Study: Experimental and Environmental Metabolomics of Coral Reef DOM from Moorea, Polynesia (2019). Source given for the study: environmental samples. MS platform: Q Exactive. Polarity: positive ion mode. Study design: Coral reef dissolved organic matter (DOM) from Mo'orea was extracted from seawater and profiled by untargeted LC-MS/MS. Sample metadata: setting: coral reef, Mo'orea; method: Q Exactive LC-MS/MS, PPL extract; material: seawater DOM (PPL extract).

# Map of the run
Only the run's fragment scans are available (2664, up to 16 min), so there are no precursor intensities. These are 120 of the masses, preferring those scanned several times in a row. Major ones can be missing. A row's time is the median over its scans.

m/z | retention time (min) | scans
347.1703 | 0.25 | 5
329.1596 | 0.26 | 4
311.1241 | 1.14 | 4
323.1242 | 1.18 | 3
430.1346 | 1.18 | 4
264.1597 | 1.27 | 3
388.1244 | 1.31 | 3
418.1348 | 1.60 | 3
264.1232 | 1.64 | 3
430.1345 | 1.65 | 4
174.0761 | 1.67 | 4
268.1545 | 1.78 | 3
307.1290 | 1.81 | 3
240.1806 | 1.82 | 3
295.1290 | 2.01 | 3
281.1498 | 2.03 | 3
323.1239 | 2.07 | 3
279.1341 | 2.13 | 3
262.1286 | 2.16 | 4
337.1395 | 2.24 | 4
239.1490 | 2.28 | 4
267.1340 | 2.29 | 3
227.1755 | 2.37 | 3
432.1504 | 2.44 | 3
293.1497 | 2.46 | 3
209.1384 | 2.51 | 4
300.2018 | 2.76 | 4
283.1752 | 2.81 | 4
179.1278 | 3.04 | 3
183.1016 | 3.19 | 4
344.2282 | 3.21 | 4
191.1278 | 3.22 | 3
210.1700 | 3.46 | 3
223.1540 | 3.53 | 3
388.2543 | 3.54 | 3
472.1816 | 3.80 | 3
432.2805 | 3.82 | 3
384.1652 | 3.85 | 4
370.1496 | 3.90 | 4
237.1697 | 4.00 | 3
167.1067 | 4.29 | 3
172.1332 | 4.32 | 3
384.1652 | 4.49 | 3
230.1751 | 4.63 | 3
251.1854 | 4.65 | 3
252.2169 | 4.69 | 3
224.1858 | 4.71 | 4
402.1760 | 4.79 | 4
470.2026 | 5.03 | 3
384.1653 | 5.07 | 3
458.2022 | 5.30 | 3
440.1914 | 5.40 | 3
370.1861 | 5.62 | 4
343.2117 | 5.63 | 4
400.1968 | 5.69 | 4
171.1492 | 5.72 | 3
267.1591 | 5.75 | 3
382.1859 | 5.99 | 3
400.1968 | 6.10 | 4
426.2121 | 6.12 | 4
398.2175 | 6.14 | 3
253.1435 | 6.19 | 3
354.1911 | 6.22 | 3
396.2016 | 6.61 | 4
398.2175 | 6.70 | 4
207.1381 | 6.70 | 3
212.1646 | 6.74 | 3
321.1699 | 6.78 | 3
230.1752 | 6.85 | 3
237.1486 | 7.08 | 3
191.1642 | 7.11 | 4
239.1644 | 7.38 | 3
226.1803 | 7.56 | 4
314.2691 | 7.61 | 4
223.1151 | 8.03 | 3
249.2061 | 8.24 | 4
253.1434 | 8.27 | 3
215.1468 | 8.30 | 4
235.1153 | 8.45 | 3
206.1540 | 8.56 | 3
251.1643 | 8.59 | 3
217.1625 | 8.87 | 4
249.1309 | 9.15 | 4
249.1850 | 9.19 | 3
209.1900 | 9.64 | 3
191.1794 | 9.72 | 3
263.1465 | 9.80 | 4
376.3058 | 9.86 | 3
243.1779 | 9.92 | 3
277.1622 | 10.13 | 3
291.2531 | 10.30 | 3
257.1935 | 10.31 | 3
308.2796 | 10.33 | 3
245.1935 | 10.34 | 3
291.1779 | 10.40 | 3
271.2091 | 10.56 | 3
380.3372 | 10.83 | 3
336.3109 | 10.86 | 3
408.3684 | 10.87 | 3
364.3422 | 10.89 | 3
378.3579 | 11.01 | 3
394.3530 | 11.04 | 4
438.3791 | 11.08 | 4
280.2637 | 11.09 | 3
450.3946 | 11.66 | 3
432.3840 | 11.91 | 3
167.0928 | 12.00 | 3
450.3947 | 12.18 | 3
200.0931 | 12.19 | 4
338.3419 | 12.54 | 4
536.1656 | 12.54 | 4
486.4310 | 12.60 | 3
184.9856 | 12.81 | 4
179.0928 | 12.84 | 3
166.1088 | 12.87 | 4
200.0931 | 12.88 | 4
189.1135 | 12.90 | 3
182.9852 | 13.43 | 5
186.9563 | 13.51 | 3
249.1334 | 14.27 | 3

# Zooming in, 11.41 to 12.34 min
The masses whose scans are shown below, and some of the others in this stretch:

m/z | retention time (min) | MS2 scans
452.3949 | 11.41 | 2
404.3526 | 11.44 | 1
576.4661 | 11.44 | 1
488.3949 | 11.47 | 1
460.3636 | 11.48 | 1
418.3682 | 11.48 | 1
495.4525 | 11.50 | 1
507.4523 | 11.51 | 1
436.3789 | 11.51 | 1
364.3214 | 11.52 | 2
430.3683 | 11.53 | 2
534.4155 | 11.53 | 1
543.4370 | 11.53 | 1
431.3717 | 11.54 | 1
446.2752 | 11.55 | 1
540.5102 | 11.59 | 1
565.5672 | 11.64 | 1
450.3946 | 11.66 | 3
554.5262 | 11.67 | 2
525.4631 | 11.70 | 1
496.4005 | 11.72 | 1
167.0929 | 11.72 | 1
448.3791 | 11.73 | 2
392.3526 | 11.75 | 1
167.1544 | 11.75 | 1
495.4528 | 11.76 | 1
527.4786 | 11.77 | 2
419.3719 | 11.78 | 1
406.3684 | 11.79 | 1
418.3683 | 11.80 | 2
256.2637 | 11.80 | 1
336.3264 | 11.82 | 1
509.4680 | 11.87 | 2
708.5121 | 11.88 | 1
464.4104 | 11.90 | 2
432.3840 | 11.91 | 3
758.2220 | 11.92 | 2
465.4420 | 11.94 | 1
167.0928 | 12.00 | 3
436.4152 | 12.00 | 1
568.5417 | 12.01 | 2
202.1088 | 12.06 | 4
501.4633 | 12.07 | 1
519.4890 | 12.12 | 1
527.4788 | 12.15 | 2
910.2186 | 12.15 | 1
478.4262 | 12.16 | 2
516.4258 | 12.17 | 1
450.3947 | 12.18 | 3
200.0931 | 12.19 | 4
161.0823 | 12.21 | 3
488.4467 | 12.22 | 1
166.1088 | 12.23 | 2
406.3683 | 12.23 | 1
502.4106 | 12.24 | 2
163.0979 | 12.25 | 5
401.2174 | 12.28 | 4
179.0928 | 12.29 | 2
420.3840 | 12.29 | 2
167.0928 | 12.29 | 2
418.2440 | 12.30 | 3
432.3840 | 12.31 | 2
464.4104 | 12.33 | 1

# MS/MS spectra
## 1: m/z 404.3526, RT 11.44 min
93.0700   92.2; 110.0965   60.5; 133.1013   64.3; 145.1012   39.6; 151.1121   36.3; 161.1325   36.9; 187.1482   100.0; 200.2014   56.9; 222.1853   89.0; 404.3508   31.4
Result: Best ion formula, uncertain: C26H46NO2+. (p = 0.72).
Fragment ions:
93.0700: C7H9+
110.0965: C7H12N+
133.1013: C10H13+
145.1012: C11H13+
151.1121: C10H15O+
161.1325: C12H17+
187.1482: C14H19+
200.2014: C12H26NO+
222.1853: C14H24NO+
404.3508: C26H46NO2+ precursor

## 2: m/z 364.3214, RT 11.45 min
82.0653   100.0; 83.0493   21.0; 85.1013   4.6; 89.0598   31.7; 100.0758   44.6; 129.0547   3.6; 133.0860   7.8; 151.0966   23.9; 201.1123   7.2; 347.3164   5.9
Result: Composition C23H42NO2+; not identified further. A better scan would help confirm this. (p = 0.97).
Fragment ions:
82.0653: C5H8N+
83.0493: C5H7O+
85.1013: C6H13+
100.0758: C5H10NO+

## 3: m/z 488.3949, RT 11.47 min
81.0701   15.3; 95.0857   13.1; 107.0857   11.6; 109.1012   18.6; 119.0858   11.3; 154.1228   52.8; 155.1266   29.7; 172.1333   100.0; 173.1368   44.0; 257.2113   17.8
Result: Best ion formula, uncertain: C27H54NO6+. (p = 0.80).
Fragment ions:
81.0701: C6H9+
95.0857: C7H11+
107.0857: C8H11+
109.1012: C8H13+
119.0858: C9H11+
154.1228: C9H16NO+
172.1333: C9H18NO2+
257.2113: C15H29O3+

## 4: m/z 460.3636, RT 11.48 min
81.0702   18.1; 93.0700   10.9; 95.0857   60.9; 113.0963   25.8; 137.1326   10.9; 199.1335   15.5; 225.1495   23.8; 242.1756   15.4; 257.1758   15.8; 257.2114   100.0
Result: C25H50NO6+; most likely C25H46O6 as [M+NH4]+. No structure assigned. (p = 0.72).
Fragment ions:
81.0702: C6H9+
93.0700: C7H9+
95.0857: C7H11+
113.0963: C7H13O+
137.1326: C10H17+
199.1335: C11H19O3+
225.1495: C13H21O3+
242.1756: C13H24NO3+
257.1758: C14H25O4+
257.2114: C15H29O3+

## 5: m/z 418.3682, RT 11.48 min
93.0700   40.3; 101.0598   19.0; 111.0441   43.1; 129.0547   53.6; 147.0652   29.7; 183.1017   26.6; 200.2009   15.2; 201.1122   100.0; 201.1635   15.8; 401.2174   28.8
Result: Composition C27H48NO2+; not identified further. This ion alone may not settle the call. Much of the strong signal is not assigned to this ion.

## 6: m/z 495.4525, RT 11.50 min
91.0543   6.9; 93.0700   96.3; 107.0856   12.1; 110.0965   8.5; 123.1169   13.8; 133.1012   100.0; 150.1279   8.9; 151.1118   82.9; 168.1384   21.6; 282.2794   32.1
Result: Best ion formula, uncertain: C30H59N2O3+. This ion alone may not settle the call. (p = 0.78).
Fragment ions:
91.0543: C7H7+
93.0700: C7H9+
107.0856: C8H11+
110.0965: C7H12N+
123.1169: C9H15+
133.1012: C10H13+
150.1279: C10H16N+
151.1118: C10H15O+
168.1384: C10H18NO+
282.2794: C18H36NO+

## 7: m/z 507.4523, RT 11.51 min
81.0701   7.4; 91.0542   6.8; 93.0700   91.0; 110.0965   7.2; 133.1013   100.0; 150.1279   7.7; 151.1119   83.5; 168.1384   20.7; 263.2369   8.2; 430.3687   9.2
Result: Best ion formula, uncertain: C31H59N2O3+. This ion alone may not settle the call. (p = 0.88).
Fragment ions:
81.0701: C6H9+
91.0542: C7H7+
93.0700: C7H9+
110.0965: C7H12N+
133.1013: C10H13+
150.1279: C10H16N+
151.1119: C10H15O+
168.1384: C10H18NO+
263.2369: C18H31O+
430.3687: C28H48NO2+

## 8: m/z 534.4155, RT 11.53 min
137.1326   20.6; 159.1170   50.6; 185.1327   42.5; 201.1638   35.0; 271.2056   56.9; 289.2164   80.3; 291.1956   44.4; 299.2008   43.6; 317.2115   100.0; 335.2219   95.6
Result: Best ion formula, uncertain: C32H56NO5+. A better scan would help confirm this. (p = 0.78).
Fragment ions:
137.1326: C10H17+
159.1170: C12H15+
185.1327: C14H17+
201.1638: C15H21+
271.2056: C19H27O+
289.2164: C19H29O2+
291.1956: C18H27O3+
317.2115: C20H29O3+
335.2219: C20H31O4+

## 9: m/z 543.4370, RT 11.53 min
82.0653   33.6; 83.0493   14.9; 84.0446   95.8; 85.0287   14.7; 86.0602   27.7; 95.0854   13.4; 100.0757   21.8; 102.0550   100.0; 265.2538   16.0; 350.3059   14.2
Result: Best ion formula, uncertain: C30H59N2O6+. (p = 0.51).
Fragment ions:
82.0653: C5H8N+
83.0493: C5H7O+
84.0446: C4H6NO+
85.0287: C4H5O2+
86.0602: C4H8NO+
95.0854: C7H11+
100.0757: C5H10NO+
102.0550: C4H8NO2+
265.2538: C18H33O+
350.3059: C22H40NO2+

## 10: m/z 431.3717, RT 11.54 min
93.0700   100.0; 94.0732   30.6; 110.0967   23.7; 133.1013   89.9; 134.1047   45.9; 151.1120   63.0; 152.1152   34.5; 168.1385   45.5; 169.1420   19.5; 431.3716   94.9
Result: Composition C28H48NO2+; not identified further. What was isolated is the M+1 isotope of that ion. (p = 0.94)

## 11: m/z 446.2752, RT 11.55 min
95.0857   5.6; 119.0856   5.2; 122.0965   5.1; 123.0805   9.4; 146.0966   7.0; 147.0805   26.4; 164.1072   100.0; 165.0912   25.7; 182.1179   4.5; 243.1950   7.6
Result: Composition C22H40NO8+; not identified further. A better scan would help confirm this. (p = 0.96).
Fragment ions:
95.0857: C7H11+
119.0856: C9H11+
123.0805: C8H11O+
147.0805: C10H11O+
164.1072: C10H14NO+
165.0912: C10H13O2+
182.1179: C10H16NO2+
243.1950: C14H27O3+

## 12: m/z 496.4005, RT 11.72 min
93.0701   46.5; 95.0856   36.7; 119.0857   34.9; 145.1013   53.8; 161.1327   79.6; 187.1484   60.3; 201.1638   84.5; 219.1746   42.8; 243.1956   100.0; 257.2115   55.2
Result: Composition C29H54NO5+; not identified further. (p = 1.00).
Fragment ions:
93.0701: C7H9+
95.0856: C7H11+
119.0857: C9H11+
145.1013: C11H13+
161.1327: C12H17+
187.1484: C14H19+
201.1638: C15H21+
219.1746: C15H23O+
243.1956: C14H27O3+
257.2115: C15H29O3+

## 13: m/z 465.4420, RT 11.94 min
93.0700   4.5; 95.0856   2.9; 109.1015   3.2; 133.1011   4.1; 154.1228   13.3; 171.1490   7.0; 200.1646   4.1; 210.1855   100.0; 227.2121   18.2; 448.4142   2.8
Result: Composition C29H57N2O2+; not identified further. (p = 0.96).
Fragment ions:
93.0700: C7H9+
133.1011: C10H13+
154.1228: C9H16NO+
171.1490: C9H19N2O+
200.1646: C11H22NO2+
210.1855: C13H24NO+
227.2121: C13H27N2O+

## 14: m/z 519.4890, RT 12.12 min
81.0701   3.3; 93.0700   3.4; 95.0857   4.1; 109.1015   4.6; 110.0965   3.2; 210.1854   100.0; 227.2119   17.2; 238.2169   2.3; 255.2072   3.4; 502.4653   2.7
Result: Composition C33H63N2O2+; not identified further. (p = 0.97).
Fragment ions:
95.0857: C7H11+
109.1015: C8H13+
210.1854: C13H24NO+
227.2119: C13H27N2O+

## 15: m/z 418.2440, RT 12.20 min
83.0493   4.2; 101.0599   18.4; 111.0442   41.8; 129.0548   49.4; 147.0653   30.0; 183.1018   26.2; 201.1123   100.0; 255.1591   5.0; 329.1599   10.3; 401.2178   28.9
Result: Formula C20H32O8, ion [M+NH4]+. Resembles (AA-BD)2 cylic (O=C1CCCCC(=O)OCCCCOC(=O)CCCCC(=O)OCCCCO1) but not peak for peak; possibly an isomer.
Fragment ions:
83.0493: C5H7O+
101.0599: C5H9O2+
111.0442: C6H7O2+
129.0548: C6H9O3+
147.0653: C6H11O4+
183.1018: C10H15O3+
201.1123: C10H17O4+
255.1591: C14H23O4+
401.2178: C20H33O8+ (NH3 lost)

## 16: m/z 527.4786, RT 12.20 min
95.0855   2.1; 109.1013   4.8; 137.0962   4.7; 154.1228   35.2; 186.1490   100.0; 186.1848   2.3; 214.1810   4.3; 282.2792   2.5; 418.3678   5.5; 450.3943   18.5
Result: Best ion formula, uncertain: C31H63N2O4+. (p = 0.51).
Fragment ions:
109.1013: C8H13+
137.0962: C9H13O+
154.1228: C9H16NO+
186.1490: C10H20NO2+
214.1810: C12H24NO2+
450.3943: C28H52NO3+

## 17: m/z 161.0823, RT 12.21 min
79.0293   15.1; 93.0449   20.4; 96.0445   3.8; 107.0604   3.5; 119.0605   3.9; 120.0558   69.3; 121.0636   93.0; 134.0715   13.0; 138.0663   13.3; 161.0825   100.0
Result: Composition C8H9N4+; not identified further. (p = 1.00).
Fragment ions:
79.0293: C4H3N2+ (C4H6N2 lost)
93.0449: C5H5N2+ (C3H4N2 lost)
119.0605: C7H7N2+ (CH2N2 lost)
120.0558: C6H6N3+ (C2H3N lost)
121.0636: C6H7N3+•
134.0715: C7H8N3+ (HCN lost)
161.0825: C8H9N4+ precursor

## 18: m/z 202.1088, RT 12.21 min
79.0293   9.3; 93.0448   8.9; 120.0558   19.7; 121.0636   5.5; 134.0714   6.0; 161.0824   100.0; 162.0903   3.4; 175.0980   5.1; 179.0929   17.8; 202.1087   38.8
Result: Composition C10H12N5+; not identified further. (p = 0.99).
Fragment ions:
79.0293: C4H3N2+
93.0448: C5H5N2+
120.0558: C6H6N3+ (C4H6N2 lost)
134.0714: C7H8N3+ (C3H4N2 lost)
161.0824: C8H9N4+ (C2H3N lost)
175.0980: C9H11N4+ (HCN lost)
202.1087: C10H12N5+ precursor

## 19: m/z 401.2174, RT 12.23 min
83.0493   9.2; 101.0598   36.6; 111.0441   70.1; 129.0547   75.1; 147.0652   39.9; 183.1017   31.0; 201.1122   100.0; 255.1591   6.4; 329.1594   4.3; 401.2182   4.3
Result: Composition C20H33O8+; not identified further. (p = 1.00). Class: Carboxylic acids and derivatives.
Fragment ions:
83.0493: C5H7O+
101.0598: C5H9O2+
111.0441: C6H7O2+
129.0547: C6H9O3+
147.0652: C6H11O4+
183.1017: C10H15O3+
201.1122: C10H17O4+
255.1591: C14H23O4+
329.1594: C16H25O7+ (C4H8O lost)
401.2182: C20H33O8+ precursor

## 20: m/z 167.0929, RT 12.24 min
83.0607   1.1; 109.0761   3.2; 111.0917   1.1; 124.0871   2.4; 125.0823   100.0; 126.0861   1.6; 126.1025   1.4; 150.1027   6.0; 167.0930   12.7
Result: C7H11N4O+; most likely C7H10N4O as [M+H]+. No structure assigned. (p = 0.95). Class: Organonitrogen compounds.
Fragment ions:
125.0823: C5H9N4+ (C2H2O lost)
167.0930: C7H11N4O+ precursor
Candidates for C7H10N4O [M+H]+, with the chance of each:
CC(=O)Nc1nc(C)nc(C)n1 (in silico): 0.06
CC(=O)Nc1nnc(C)c(C)n1 (in silico): 0.05
N-[6-(methylamino)pyrimidin-4-yl]acetamide, CNc1cc(NC(C)=O)ncn1: 0.04
none of these: 0.85

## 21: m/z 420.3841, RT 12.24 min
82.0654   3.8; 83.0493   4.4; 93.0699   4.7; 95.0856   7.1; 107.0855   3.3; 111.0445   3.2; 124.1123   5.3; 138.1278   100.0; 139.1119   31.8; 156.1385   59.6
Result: Composition C27H50NO2+; not identified further. (p = 0.97).
Fragment ions:
83.0493: C5H7O+
93.0699: C7H9+
95.0856: C7H11+
124.1123: C8H14N+
138.1278: C9H16N+
139.1119: C9H15O+
156.1385: C9H18NO+

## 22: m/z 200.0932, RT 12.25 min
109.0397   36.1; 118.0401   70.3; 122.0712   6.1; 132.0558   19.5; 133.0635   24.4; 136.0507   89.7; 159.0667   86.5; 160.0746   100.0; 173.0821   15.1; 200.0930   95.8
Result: Composition C10H10N5+; not identified further. (p = 0.93).
Fragment ions:
118.0401: C6H4N3+ (C4H6N2 lost)
122.0712: C6H8N3+ (C4H2N2 lost)
132.0558: C7H6N3+ (C3H4N2 lost)
133.0635: C7H7N3+•
159.0667: C8H7N4+ (C2H3N lost)
160.0746: C8H8N4+•
173.0821: C9H9N4+ (HCN lost)
200.0930: C10H10N5+ precursor

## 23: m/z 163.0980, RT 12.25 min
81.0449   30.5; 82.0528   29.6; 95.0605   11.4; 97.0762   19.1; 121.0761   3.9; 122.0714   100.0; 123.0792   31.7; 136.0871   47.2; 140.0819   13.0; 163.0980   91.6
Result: Composition C8H11N4+; not identified further. (p = 1.00).
Fragment ions:
81.0449: C4H5N2+ (C4H6N2 lost)
95.0605: C5H7N2+ (C3H4N2 lost)
97.0762: C5H9N2+ (C3H2N2 lost)
122.0714: C6H8N3+ (C2H3N lost)
123.0792: C6H9N3+•
136.0871: C7H10N3+ (HCN lost)
163.0980: C8H11N4+ precursor

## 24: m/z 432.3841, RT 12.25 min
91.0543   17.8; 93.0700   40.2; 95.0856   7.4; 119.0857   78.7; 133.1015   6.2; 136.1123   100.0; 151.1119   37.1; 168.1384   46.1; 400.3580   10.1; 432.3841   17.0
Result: Composition C28H50NO2+; not identified further. (p = 1.00).
Fragment ions:
91.0543: C7H7+
93.0700: C7H9+
95.0856: C7H11+
119.0857: C9H11+
133.1015: C10H13+
136.1123: C9H14N+
151.1119: C10H15O+
168.1384: C10H18NO+
400.3580: C27H46NO+ (CH4O lost)
432.3841: C28H50NO2+ precursor

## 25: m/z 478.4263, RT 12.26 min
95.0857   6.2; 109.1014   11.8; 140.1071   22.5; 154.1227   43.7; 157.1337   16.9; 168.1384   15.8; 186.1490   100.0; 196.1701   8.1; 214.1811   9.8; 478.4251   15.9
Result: Composition C30H56NO3+; not identified further. (p = 0.93).
Fragment ions:
95.0857: C7H11+
109.1014: C8H13+
140.1071: C8H14NO+
154.1227: C9H16NO+
168.1384: C10H18NO+
186.1490: C10H20NO2+
196.1701: C12H22NO+
214.1811: C12H24NO2+
478.4251: C30H56NO3+ precursor

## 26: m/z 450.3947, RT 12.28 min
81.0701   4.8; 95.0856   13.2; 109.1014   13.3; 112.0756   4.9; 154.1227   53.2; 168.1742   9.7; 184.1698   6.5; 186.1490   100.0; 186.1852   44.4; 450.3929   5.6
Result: C28H52NO3+; most likely C28H51NO3 as [M+H]+. No structure assigned. (p = 0.94).
Fragment ions:
81.0701: C6H9+
95.0856: C7H11+
109.1014: C8H13+
112.0756: C6H10NO+
154.1227: C9H16NO+
168.1742: C11H22N+
184.1698: C11H22NO+
186.1490: C10H20NO2+
186.1852: C11H24NO+
450.3929: C28H52NO3+ precursor
Candidates for C28H51NO3 [M+H]+, with the chance of each:
CCCCCCCCC=CCCCCCCCC(=O)NCC1(CC(=O)OC)CCCCC1 (in silico): 0.15
none of these: 0.85

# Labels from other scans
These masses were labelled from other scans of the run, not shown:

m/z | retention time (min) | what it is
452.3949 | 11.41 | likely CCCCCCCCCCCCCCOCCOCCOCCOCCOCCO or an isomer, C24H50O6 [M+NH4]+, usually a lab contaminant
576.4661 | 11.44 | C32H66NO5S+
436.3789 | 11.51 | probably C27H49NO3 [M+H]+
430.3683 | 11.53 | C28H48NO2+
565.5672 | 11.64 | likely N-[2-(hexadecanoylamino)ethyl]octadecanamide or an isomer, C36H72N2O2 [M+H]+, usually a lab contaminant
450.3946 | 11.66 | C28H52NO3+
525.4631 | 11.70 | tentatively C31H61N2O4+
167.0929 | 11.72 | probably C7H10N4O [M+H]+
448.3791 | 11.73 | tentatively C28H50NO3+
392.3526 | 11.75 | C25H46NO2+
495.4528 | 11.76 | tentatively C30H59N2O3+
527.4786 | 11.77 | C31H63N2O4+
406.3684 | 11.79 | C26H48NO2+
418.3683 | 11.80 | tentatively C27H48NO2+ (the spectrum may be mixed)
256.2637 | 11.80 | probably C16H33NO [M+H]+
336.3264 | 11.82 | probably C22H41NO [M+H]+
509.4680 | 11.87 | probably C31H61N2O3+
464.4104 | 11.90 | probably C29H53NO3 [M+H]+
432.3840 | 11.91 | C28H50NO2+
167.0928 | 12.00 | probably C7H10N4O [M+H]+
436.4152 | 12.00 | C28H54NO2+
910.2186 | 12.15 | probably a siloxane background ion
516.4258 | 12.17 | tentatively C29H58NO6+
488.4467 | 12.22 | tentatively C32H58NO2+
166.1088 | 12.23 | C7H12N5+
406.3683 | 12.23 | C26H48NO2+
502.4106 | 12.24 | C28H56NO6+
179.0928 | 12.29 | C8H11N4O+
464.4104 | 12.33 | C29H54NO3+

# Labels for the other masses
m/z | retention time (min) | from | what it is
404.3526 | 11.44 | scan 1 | tentatively C26H46NO2+
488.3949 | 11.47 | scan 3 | tentatively C27H54NO6+
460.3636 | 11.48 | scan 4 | probably C25H46O6 [M+NH4]+
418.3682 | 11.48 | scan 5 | probably C27H48NO2+ (the spectrum may be mixed)
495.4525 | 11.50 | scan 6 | tentatively C30H59N2O3+
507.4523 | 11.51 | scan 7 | tentatively C31H59N2O3+
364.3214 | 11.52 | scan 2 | probably C23H42NO2+
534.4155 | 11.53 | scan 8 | tentatively C32H56NO5+
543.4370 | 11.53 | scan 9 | tentatively C30H59N2O6+
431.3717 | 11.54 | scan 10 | perhaps an isotope peak of C28H48NO2+
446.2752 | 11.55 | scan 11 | probably C22H40NO8+
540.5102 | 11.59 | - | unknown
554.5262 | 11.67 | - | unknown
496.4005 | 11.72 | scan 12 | C29H54NO5+
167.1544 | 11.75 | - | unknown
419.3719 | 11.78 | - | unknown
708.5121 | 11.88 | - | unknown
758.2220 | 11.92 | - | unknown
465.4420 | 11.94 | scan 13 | C29H57N2O2+
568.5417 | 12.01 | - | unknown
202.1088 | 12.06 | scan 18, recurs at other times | C10H12N5+ (perhaps background, or a peak's tail)
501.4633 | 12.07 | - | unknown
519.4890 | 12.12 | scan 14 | C33H63N2O2+
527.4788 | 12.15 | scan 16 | tentatively C31H63N2O4+
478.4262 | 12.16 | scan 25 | C30H56NO3+
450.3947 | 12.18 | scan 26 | probably C28H51NO3 [M+H]+
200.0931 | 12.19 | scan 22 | C10H10N5+
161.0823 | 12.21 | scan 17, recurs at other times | C8H9N4+ (perhaps background, or a peak's tail)
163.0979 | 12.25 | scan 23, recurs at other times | C8H11N4+ (perhaps background, or a peak's tail)
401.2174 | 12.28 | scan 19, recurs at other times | C20H33O8+ (perhaps background, or a peak's tail)
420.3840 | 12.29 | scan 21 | C27H50NO2+
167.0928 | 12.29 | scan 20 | probably C7H10N4O [M+H]+
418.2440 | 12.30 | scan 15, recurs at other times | tentatively (AA-BD)2 cylic or an isomer, C20H32O8 [M+NH4]+, usually a lab contaminant (perhaps background, or a peak's tail)
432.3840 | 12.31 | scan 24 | C28H50NO2+